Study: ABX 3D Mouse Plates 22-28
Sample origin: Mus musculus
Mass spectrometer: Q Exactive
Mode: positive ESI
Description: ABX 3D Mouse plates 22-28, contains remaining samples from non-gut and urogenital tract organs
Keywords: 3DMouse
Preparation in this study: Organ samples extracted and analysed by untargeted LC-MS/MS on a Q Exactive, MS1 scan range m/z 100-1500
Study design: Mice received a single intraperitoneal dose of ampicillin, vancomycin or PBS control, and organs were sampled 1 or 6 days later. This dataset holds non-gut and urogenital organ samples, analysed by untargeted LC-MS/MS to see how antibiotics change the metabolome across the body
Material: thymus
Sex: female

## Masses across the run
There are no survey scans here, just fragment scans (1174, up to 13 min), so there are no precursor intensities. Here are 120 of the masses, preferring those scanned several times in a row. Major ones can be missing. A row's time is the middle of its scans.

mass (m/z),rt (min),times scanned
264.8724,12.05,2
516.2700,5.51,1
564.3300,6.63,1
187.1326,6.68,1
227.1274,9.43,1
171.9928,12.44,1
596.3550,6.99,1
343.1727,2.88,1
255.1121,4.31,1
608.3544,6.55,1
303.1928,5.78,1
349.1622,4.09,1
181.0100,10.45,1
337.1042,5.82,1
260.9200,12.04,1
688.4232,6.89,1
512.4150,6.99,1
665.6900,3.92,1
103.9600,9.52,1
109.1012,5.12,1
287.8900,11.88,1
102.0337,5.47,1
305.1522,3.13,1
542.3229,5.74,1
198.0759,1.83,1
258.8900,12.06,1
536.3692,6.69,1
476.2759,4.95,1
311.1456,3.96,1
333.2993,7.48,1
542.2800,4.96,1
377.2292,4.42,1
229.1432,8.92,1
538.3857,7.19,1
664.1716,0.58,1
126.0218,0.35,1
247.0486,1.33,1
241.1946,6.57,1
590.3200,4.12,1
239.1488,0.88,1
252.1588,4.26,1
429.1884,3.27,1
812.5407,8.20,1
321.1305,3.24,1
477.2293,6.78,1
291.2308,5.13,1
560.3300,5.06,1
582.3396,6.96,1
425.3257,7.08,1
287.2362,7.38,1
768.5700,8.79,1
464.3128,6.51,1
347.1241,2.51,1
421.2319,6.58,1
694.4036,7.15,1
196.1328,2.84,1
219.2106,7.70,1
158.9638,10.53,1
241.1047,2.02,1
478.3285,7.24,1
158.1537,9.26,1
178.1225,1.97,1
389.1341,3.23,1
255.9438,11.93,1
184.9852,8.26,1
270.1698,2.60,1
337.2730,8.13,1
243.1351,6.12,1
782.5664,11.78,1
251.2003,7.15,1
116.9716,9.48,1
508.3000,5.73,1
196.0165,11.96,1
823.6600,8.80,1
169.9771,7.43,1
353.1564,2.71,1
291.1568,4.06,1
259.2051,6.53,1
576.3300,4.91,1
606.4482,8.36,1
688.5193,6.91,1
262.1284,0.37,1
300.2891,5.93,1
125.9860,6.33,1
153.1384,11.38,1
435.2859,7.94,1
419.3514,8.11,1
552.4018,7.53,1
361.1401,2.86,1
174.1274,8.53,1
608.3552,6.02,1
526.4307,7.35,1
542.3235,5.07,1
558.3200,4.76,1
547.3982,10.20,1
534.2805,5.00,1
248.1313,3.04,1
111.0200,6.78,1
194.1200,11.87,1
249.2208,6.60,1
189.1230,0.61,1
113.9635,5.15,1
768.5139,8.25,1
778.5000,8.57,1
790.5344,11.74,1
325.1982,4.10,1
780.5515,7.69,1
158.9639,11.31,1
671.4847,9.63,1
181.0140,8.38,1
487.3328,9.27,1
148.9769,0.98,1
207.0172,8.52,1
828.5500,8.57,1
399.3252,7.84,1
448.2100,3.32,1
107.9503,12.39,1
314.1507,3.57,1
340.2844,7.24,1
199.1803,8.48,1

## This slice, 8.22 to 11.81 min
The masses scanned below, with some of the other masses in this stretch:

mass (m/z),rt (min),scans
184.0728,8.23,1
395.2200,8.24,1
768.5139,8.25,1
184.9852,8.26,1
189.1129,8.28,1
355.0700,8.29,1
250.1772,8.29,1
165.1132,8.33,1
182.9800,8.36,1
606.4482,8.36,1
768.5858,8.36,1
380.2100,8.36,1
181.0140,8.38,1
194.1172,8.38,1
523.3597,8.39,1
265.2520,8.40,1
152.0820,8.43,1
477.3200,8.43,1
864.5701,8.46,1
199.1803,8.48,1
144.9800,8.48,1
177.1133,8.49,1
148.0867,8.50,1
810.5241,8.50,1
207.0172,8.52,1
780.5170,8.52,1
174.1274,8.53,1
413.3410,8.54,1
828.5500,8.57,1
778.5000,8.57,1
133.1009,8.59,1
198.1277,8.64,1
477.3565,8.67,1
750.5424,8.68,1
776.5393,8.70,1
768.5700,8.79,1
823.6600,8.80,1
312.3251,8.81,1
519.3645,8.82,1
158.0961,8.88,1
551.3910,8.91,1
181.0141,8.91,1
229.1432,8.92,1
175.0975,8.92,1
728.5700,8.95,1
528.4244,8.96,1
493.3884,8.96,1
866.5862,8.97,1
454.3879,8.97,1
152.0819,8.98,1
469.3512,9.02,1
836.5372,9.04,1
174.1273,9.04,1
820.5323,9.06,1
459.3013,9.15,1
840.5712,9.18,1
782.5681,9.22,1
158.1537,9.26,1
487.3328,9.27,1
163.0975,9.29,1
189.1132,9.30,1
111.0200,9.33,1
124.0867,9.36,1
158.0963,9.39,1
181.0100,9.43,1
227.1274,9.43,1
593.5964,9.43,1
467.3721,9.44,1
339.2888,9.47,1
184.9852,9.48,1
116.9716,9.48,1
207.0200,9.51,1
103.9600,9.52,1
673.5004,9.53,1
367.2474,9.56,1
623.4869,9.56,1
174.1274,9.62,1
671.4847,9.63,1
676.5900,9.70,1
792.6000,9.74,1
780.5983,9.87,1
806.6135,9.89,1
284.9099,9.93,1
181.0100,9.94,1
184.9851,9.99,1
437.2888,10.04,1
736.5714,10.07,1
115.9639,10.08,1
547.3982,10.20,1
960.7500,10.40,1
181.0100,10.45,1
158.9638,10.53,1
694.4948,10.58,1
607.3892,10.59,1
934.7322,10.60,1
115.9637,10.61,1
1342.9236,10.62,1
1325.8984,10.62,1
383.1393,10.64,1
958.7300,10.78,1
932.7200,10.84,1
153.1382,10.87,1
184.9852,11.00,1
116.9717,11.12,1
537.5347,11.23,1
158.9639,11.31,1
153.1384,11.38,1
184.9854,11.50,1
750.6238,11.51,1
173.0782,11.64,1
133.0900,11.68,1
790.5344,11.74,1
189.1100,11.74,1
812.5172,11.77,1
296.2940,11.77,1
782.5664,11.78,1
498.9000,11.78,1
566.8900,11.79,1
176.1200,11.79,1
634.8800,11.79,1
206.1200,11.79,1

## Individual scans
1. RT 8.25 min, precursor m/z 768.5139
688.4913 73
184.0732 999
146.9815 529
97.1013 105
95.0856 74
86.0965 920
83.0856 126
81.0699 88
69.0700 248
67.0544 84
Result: Best ion formula, uncertain: C40H76NNaO9P+.
Assigned peaks: 67.0544 C5H7+; 69.0700 C5H9+; 81.0699 C6H9+; 83.0856 C6H11+; 86.0965 C5H12N+; 95.0856 C7H11+; 97.1013 C7H13+; 146.9815 C2H5NaO4P+

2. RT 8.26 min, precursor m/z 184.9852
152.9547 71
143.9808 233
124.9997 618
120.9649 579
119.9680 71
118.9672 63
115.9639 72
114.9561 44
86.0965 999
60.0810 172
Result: Reads as inorganic or metal-containing ion.

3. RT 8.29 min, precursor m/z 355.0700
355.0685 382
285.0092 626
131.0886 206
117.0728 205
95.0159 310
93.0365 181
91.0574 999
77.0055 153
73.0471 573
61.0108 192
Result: No formula scored well. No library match.

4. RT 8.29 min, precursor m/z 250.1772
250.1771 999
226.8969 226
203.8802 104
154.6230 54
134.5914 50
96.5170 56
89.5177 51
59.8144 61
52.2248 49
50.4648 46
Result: Ion formula C13H25NNaO2+; adduct and structure open. This ion alone may not settle the call.

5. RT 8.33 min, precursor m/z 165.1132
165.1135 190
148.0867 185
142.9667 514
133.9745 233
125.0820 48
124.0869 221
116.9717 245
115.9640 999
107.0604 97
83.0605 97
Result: Ion formula C8H13N4+; adduct and structure open. This scan alone may not settle the call. Some main peaks are unassigned, so the spectrum may be mixed.

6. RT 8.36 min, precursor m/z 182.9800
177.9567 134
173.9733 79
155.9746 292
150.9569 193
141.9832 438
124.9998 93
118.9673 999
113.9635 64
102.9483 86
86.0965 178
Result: Reads as inorganic or metal-containing ion.

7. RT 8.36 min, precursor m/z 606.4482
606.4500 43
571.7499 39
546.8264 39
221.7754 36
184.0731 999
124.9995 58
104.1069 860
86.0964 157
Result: [M+H]+ of LPC 24:1, C32H64NO7P (rule-based lipid annotation). The chain is known only by its carbons and double bonds.
Assigned peaks: 86.0964 C5H12N+; 104.1069 C5H14NO+; 124.9995 C2H6O4P+; 184.0731 C5H15NO4P+; 606.4500 C32H65NO7P+ precursor

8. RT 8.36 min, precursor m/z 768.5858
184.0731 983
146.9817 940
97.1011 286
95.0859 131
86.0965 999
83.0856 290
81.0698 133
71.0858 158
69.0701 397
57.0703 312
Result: Best ion formula, uncertain: C42H84NNaO7P+. Likely class: Glycerophospholipids.
Assigned peaks: 57.0703 C4H9+; 69.0701 C5H9+; 71.0858 C5H11+; 81.0698 C6H9+; 83.0856 C6H11+; 86.0965 C5H12N+; 95.0859 C7H11+; 97.1011 C7H13+; 146.9817 C2H5NaO4P+

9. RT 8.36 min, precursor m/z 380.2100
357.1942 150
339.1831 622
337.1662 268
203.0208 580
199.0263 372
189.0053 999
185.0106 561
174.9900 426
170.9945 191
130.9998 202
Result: Reads as metal adduct ion.

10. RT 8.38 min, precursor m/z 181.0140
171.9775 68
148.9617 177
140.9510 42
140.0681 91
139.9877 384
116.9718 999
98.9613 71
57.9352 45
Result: Reads as inorganic or metal-containing ion.

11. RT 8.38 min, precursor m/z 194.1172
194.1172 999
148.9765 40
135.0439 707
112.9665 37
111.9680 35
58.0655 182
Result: Tentatively (4-carboxyphenyl)methyl-trimethylazanium, C[N+](C)(C)Cc1ccc(C(=O)O)cc1 (C11H16NO2, [M]+).
Assigned peaks: 58.0655 C3H8N+; 135.0439 C8H7O2+ (C3H9N lost); 194.1172 C11H16NO2+ precursor
Candidates for C11H16NO2 [M]+, with the chance of each: 0.57 (4-carboxyphenyl)methyl-trimethylazanium, C[N+](C)(C)Cc1ccc(C(=O)O)cc1; 0.06 (3-carboxyphenyl)methyl-trimethylazanium, C[N+](C)(C)Cc1cccc(C(=O)O)c1; 0.37 none of these

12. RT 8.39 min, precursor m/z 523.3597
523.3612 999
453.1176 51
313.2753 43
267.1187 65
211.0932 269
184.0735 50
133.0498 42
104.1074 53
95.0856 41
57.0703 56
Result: Best ion formula, uncertain: C28H52NaO7+.
Assigned peaks: 57.0703 C4H9+; 95.0856 C7H11+; 133.0498 C5H9O4+; 211.0932 C9H16NaO4+; 523.3612 C28H52NaO7+ precursor

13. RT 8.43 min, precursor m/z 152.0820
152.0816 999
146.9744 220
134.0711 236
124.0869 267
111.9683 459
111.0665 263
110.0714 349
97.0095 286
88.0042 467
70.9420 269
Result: Best ion formula, uncertain: C7H10N3O+.

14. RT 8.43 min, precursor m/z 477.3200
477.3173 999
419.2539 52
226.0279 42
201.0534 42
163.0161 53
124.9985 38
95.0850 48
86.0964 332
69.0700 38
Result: Fragments with one fitting formula: 95.0850 C7H11+, 86.0964 C5H12N+, 69.0700 C5H9+. No formula scored well. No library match.

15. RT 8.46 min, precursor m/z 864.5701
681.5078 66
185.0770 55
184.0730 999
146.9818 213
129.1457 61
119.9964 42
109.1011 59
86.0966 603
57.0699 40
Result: Best ion formula, uncertain: C46H84NNaO10P+. This ion alone may not settle the call.
Assigned peaks: 57.0699 C4H9+; 86.0966 C5H12N+; 109.1011 C8H13+; 146.9818 C2H5NaO4P+

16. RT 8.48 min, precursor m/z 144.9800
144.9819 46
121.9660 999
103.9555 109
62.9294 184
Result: Reads as inorganic or metal-containing ion. This scan alone may not settle the call.

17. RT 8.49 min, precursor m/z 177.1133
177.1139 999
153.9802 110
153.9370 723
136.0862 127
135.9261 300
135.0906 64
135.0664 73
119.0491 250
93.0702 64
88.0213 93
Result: Best ion formula, uncertain: C9H13N4+. This scan alone may not settle the call.

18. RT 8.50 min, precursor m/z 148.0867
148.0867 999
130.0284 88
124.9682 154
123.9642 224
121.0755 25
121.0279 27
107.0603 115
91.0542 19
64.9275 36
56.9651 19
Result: Best ion formula, uncertain: C8H10N3+.

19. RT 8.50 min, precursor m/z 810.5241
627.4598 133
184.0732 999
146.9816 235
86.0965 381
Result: Ion C44H77NO10P+, likely [M+H]+ of C44H76NO10P; structure open.
Assigned peaks: 86.0965 C5H12N+; 184.0732 C5H15NO4P+
Candidates, with the chance of each: 0.04 CCCCCCCCCCCCCCCC(=O)OCC(COP(=O)([O-])OCC[N+](C)(C)C)OC(=O)CCCC=CCC1C=CC(=O)C1=CC1OC1CCCCC as [M+H]+; 0.03 CCCCCC=CC=CC(=O)CCCCCCCC(=O)OC(COC(=O)CCCCCCCCc1oc(CCC)c(C)c1C)COP(=O)(O)OCC[N+](C)(C)C as [M+H]+; 0.03 CCC=CCC(O)C=CC=CCCCCCCCC(=O)OC(COC(=O)CCCCCCCCc1oc(CCC)c(C)c1C)COP(=O)(O)OCC[N+](C)(C)C as [M+H]+; 0.03 CCC=CCC(O)C=CC=CCCCCCCCC(=O)OCC(COP(=O)(O)OCC[N+](C)(C)C)OC(=O)CCCCCCCCc1oc(CCC)c(C)c1C as [M+H]+; 0.87 none of these

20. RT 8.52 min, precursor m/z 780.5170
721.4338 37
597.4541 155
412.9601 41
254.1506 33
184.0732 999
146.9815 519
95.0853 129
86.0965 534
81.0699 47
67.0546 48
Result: Best ion formula, uncertain: C41H76NNaO9P+. This ion alone may not settle the call.
Assigned peaks: 67.0546 C5H7+; 81.0699 C6H9+; 86.0965 C5H12N+; 95.0853 C7H11+; 146.9815 C2H5NaO4P+

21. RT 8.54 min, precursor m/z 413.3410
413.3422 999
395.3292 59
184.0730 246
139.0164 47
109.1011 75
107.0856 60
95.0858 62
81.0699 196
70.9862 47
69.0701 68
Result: Fragments with one fitting formula: 109.1011 C8H13+, 107.0856 C8H11+, 95.0858 C7H11+, 81.0699 C6H9+, 69.0701 C5H9+. No formula scored well. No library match.

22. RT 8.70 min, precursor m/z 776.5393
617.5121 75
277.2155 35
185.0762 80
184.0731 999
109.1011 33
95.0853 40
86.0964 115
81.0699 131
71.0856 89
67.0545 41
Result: Tentatively the lipid PS 35:1 (C41H78NO10P, [M+H]+).
Assigned peaks: 67.0545 C5H7+; 71.0856 C5H11+; 81.0699 C6H9+; 86.0964 C5H12N+; 95.0853 C7H11+; 184.0731 C5H15NO4P+; 617.5121 C39H69O5+

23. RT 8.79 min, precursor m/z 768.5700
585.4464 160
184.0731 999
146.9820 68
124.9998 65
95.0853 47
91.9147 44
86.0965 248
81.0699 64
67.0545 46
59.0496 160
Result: Fragments with one fitting formula: 86.0965 C5H12N+, 81.0699 C6H9+, 59.0496 C3H7O+. No formula scored well. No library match.

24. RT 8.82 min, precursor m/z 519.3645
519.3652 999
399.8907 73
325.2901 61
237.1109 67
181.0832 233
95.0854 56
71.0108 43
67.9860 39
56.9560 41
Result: Best ion formula, uncertain: C29H52NaO6+.
Assigned peaks: 71.0108 CH4NaO2+; 95.0854 C7H11+; 181.0832 C8H14NaO3+; 519.3652 C29H52NaO6+ precursor

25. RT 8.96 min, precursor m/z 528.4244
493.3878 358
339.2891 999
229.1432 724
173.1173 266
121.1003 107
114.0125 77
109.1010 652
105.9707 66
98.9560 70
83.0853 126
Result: Ion C30H58NO6+, likely [M+NH4]+ of C30H54O6; structure open.
Assigned peaks: 83.0853 C6H11+; 109.1010 C8H13+; 121.1003 C9H13+; 173.1173 C9H17O3+; 229.1432 C12H21O4+; 339.2891 C21H39O3+; 493.3878 C30H53O5+ (H2O + NH3 lost)

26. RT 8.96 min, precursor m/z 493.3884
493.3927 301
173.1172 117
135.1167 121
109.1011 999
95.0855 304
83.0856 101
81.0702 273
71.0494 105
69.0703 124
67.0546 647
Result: Elutes with scan 25, and together they fit one molecule, C30H54O6, as [M+NH4]+ there and [M+H-H2O]+ here. That would make the ion C30H53O5+.
Assigned peaks: 67.0546 C5H7+; 69.0703 C5H9+; 71.0494 C4H7O+; 81.0702 C6H9+; 83.0856 C6H11+; 95.0855 C7H11+; 109.1011 C8H13+; 135.1167 C10H15+; 173.1172 C9H17O3+; 493.3927 C30H53O5+ precursor

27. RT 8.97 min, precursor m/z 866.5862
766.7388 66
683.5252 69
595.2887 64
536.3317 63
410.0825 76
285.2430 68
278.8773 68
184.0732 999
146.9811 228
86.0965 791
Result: Tentatively the lipid PC 40:6;O2 (C48H84NO10P, [M+H]+).
Assigned peaks: 86.0965 C5H12N+; 184.0732 C5H15NO4P+; 285.2430 C17H33O3+; 683.5252 C43H71O6+

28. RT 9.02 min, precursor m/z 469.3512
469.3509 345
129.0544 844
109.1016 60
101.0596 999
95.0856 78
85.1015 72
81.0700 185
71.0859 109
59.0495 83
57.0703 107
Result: Formula candidates: C27H49O6+, score 0.89. The first would be C27H48O6 as [M+H]+. Assuming C27H49O6+: fragments: 129.0544 C6H9O3+, 109.1016 C8H13+, 101.0596 C5H9O2+, 95.0856 C7H11+, 85.1015 C6H13+, 81.0700 C6H9+, 71.0859 C5H11+, 59.0495 C3H7O+, 57.0703 C4H9+. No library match.

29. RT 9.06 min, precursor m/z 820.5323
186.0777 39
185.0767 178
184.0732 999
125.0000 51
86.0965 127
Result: Best ion formula, uncertain: C42H79NO12P+.
Assigned peaks: 86.0965 C5H12N+; 125.0000 C2H6O4P+; 184.0732 C5H15NO4P+

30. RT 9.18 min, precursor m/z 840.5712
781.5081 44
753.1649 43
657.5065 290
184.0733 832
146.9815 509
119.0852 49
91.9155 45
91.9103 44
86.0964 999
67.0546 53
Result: Tentatively the lipid PC 36:2;O2 (C44H84NO10P, [M+Na]+). This ion alone may not settle the call.
Assigned peaks: 67.0546 C5H7+; 86.0964 C5H12N+; 119.0852 C9H11+; 146.9815 C2H5NaO4P+

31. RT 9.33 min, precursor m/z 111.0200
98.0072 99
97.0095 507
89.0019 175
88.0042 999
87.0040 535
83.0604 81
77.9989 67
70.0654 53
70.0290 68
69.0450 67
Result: No formula scored well. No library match.

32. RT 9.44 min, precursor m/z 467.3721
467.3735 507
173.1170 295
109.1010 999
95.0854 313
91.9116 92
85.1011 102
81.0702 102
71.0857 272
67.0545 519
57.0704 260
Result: Best ion formula, uncertain: C28H51O5+.
Assigned peaks: 57.0704 C4H9+; 67.0545 C5H7+; 71.0857 C5H11+; 81.0702 C6H9+; 85.1011 C6H13+; 95.0854 C7H11+; 109.1010 C8H13+; 173.1170 C9H17O3+; 467.3735 C28H51O5+ precursor

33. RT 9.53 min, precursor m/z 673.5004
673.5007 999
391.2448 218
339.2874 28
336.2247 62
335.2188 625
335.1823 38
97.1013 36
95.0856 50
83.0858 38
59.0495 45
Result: Ion C39H70NaO7+, likely [M+Na]+ of C39H70O7; structure open. This scan alone may not settle the call.
Assigned peaks: 59.0495 C3H7O+; 83.0858 C6H11+; 95.0856 C7H11+; 97.1013 C7H13+; 335.1823 C17H28NaO5+; 335.2188 C18H32NaO4+; 339.2874 C19H40NaO3+; 391.2448 C21H36NaO5+; 673.5007 C39H70NaO7+ precursor

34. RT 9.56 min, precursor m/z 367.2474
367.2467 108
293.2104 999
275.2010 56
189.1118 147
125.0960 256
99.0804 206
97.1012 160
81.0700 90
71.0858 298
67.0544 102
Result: Ion formula C21H35O5+; adduct and structure open.
Assigned peaks: 67.0544 C5H7+; 71.0858 C5H11+; 81.0700 C6H9+; 97.1012 C7H13+; 99.0804 C6H11O+; 125.0960 C8H13O+; 189.1118 C9H17O4+; 275.2010 C18H27O2+ (C3H8O3 lost); 293.2104 C18H29O3+ (C3H6O2 lost); 367.2467 C21H35O5+ precursor

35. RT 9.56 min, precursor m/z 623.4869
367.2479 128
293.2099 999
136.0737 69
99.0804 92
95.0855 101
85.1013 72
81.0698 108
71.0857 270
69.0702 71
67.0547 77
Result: Ion formula C37H67O7+; adduct and structure open.
Assigned peaks: 67.0547 C5H7+; 69.0702 C5H9+; 71.0857 C5H11+; 81.0698 C6H9+; 85.1013 C6H13+; 95.0855 C7H11+; 99.0804 C6H11O+; 293.2099 C18H29O3+; 367.2479 C21H35O5+

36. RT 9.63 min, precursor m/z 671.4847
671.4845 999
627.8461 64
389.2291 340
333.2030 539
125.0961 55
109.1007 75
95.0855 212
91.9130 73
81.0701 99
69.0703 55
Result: Best ion formula, uncertain: C39H68NaO7+.
Assigned peaks: 69.0703 C5H9+; 81.0701 C6H9+; 95.0855 C7H11+; 109.1007 C8H13+; 125.0961 C8H13O+; 333.2030 C18H30NaO4+; 389.2291 C21H34NaO5+; 671.4845 C39H68NaO7+ precursor

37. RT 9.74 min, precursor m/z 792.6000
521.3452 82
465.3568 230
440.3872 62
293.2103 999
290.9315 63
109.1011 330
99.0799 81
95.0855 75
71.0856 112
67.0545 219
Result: Fragments with one fitting formula: 109.1011 C8H13+, 95.0855 C7H11+, 71.0856 C5H11+, 67.0545 C5H7+. No formula scored well. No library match.

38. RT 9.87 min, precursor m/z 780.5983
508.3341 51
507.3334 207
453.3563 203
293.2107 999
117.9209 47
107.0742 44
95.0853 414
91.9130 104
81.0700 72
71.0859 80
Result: Fragments with one fitting formula: 95.0853 C7H11+, 81.0700 C6H9+, 71.0859 C5H11+. No formula scored well. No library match.

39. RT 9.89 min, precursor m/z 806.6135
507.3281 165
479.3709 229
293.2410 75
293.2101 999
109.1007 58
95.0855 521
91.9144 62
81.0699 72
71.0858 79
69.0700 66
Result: Fragments with one fitting formula: 109.1007 C8H13+, 95.0855 C7H11+, 81.0699 C6H9+, 71.0858 C5H11+, 69.0700 C5H9+. No formula scored well. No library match.

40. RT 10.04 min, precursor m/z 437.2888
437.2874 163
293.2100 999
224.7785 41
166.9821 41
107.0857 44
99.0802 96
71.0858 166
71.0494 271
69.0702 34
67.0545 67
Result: Formula candidates: C25H41O6+, score 0.89. The first would be C25H40O6 as [M+H]+. Assuming C25H41O6+: fragments: 293.2100 C18H29O3+, 107.0857 C8H11+, 99.0802 C6H11O+, 71.0858 C5H11+, 71.0494 C4H7O+, 67.0545 C5H7+. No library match.

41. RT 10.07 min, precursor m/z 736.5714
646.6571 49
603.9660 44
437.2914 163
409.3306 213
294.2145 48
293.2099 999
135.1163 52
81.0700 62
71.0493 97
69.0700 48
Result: Fragments with one fitting formula: 135.1163 C10H15+, 81.0700 C6H9+, 71.0493 C4H7O+. No formula scored well. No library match.

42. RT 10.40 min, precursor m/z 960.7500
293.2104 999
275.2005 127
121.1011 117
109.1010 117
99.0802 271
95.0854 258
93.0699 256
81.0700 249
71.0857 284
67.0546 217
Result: Fragments with one fitting formula: 121.1011 C9H13+, 109.1010 C8H13+, 99.0802 C6H11O+, 95.0854 C7H11+, 93.0699 C7H9+, 81.0700 C6H9+, 71.0857 C5H11+, 67.0546 C5H7+. No formula scored well. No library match.

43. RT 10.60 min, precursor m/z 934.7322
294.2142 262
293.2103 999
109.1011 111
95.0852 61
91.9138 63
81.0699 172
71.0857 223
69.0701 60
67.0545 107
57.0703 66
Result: Fragments with one fitting formula: 109.1011 C8H13+, 95.0852 C7H11+, 81.0699 C6H9+, 71.0857 C5H11+, 69.0701 C5H9+, 67.0545 C5H7+, 57.0703 C4H9+. No formula scored well. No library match.

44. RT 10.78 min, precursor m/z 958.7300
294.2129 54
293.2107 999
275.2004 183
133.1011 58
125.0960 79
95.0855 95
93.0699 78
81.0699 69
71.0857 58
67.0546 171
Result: Fragments with one fitting formula: 133.1011 C10H13+, 125.0960 C8H13O+, 95.0855 C7H11+, 93.0699 C7H9+, 81.0699 C6H9+, 71.0857 C5H11+, 67.0546 C5H7+. No formula scored well. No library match.

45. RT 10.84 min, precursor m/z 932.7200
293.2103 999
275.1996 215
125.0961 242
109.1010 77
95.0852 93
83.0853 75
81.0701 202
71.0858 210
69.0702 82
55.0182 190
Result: Fragments with one fitting formula: 125.0961 C8H13O+, 109.1010 C8H13+, 95.0852 C7H11+, 83.0853 C6H11+, 81.0701 C6H9+, 71.0858 C5H11+, 69.0702 C5H9+, 55.0182 C3H3O+. No formula scored well. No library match.

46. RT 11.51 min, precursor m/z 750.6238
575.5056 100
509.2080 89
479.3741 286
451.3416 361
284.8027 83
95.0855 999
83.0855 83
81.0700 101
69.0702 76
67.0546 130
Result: Best ion formula, uncertain: C45H84NO7+.
Assigned peaks: 67.0546 C5H7+; 69.0702 C5H9+; 81.0700 C6H9+; 83.0855 C6H11+; 95.0855 C7H11+; 451.3416 C27H47O5+; 479.3741 C29H51O5+

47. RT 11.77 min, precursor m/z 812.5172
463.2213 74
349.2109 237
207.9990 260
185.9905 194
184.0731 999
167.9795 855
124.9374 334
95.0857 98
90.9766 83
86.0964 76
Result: Level 4: C47H75NO8P+.
Assigned peaks: 86.0964 C5H12N+; 95.0857 C7H11+; 184.0731 C5H15NO4P+

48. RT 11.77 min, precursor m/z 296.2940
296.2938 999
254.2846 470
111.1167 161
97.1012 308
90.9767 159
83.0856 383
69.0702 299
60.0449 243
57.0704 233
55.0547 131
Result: Ion formula C19H38NO+; adduct and structure open.
Assigned peaks: 55.0547 C4H7+; 57.0704 C4H9+; 60.0449 C2H6NO+; 69.0702 C5H9+; 83.0856 C6H11+; 97.1012 C7H13+; 111.1167 C8H15+; 254.2846 C17H36N+ (C2H2O lost); 296.2938 C19H38NO+ precursor

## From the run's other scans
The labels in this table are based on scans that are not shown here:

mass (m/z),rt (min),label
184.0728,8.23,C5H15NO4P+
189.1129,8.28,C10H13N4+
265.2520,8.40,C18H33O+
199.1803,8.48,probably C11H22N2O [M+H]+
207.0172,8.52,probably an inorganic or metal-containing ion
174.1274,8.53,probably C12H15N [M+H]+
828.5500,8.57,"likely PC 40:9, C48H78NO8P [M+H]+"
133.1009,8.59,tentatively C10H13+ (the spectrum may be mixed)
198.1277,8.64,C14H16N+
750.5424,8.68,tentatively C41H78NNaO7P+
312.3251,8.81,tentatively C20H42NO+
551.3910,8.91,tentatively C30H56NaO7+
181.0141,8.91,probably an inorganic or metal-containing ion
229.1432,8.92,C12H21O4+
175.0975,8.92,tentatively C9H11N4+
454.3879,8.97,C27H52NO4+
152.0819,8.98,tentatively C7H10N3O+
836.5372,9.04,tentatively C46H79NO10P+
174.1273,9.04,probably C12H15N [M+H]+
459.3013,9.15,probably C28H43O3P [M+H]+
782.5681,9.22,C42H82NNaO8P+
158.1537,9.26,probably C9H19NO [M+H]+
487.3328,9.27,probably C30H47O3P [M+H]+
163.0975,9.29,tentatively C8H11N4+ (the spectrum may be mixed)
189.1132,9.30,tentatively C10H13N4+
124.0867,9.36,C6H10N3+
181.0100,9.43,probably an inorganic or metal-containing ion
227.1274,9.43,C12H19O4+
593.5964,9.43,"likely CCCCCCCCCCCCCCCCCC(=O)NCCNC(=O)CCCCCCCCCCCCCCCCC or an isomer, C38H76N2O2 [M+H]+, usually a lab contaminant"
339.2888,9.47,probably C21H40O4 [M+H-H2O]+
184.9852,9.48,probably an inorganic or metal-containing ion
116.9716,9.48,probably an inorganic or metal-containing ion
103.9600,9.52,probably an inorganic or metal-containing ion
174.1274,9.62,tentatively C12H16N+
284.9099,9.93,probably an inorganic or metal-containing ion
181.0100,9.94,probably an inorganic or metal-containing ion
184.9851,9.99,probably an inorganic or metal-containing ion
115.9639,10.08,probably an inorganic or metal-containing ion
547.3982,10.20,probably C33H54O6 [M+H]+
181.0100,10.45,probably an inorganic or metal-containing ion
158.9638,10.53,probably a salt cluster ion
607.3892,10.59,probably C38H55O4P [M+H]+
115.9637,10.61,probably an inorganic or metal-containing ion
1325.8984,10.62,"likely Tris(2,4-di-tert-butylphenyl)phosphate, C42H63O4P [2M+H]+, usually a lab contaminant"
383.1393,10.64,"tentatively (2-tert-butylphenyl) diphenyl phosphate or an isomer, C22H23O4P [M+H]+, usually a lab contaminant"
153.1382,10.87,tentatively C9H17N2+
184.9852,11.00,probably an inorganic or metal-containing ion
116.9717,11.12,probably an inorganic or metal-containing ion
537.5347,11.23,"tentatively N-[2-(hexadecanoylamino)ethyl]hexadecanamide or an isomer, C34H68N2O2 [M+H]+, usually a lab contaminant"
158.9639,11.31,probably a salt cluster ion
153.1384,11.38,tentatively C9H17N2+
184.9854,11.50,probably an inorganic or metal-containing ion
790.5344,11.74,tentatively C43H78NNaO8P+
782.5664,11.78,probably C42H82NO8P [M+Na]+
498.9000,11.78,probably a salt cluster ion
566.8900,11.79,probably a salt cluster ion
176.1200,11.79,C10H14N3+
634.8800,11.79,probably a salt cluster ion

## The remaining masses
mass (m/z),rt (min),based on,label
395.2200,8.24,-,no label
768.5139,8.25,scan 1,tentatively C40H76NNaO9P+
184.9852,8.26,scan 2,probably an inorganic or metal-containing ion
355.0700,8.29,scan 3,no label
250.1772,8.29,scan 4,probably C13H25NNaO2+
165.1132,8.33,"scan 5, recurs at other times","probably C8H13N4+ (the spectrum may be mixed) (perhaps background, or a peak's tail)"
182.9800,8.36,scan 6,probably an inorganic or metal-containing ion
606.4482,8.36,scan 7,"LPC 24:1, C32H64NO7P [M+H]+"
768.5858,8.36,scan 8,tentatively C42H84NNaO7P+
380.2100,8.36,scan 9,probably a metal adduct ion
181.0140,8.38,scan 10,probably an inorganic or metal-containing ion
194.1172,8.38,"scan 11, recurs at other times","tentatively (4-carboxyphenyl)methyl-trimethylazanium, C11H16NO2 [M]+, usually a lab contaminant (perhaps background, or a peak's tail)"
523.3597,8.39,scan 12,tentatively C28H52NaO7+
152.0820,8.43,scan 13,tentatively C7H10N3O+
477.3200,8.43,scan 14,no label
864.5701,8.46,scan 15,tentatively C46H84NNaO10P+
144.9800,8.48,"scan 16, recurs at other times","probably an inorganic or metal-containing ion (perhaps background, or a peak's tail)"
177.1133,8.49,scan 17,tentatively C9H13N4+
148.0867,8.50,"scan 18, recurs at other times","tentatively C8H10N3+ (perhaps background, or a peak's tail)"
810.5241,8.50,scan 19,probably C44H76NO10P [M+H]+
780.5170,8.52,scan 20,tentatively C41H76NNaO9P+
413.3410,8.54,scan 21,no label
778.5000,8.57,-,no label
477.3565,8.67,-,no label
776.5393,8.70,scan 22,"tentatively PS 35:1, C41H78NO10P [M+H]+"
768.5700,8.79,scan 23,no label
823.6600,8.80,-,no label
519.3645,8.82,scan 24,tentatively C29H52NaO6+
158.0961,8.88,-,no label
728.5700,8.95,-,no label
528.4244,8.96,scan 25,probably C30H54O6 [M+NH4]+
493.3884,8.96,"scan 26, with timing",probably [M+H-H2O]+ of the molecule that gives 528.4244 (C30H54O6)
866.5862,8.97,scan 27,"tentatively PC 40:6;O2, C48H84NO10P [M+H]+"
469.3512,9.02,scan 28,no label
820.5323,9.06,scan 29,tentatively C42H79NO12P+
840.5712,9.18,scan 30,"tentatively PC 36:2;O2, C44H84NO10P [M+Na]+"
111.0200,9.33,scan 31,no label
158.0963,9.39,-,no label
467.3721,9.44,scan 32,tentatively C28H51O5+
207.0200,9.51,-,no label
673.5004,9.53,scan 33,probably C39H70O7 [M+Na]+
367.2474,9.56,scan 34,C21H35O5+
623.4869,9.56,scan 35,C37H67O7+
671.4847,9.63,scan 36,tentatively C39H68NaO7+
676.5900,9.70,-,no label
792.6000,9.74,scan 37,no label
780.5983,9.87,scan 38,no label
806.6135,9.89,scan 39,no label
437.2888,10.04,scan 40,no label
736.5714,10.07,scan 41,no label
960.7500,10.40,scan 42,no label
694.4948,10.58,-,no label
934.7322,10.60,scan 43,no label
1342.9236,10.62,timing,"probably [2M+NH4]+ of the molecule that gives 1325.8984 (likely Tris(2,4-di-tert-butylphenyl)phosphate), usually a lab contaminant"
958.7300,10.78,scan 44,no label
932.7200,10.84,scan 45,no label
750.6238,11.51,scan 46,tentatively C45H84NO7+
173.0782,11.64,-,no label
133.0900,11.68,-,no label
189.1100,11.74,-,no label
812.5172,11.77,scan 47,C47H75NO8P+
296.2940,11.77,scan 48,C19H38NO+
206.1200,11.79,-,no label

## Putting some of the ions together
- At 8.96 min, 2 masses probably come from one molecule, C30H54O6: 528.4244 [M+NH4]+ and 493.3884 [M+H-H2O]+.
- At 10.62 min, 2 masses probably come from one molecule, likely Tris(2,4-di-tert-butylphenyl)phosphate (C42H63O4P), usually a lab contaminant: 1325.8984 [2M+H]+ and 1342.9236 [2M+NH4]+.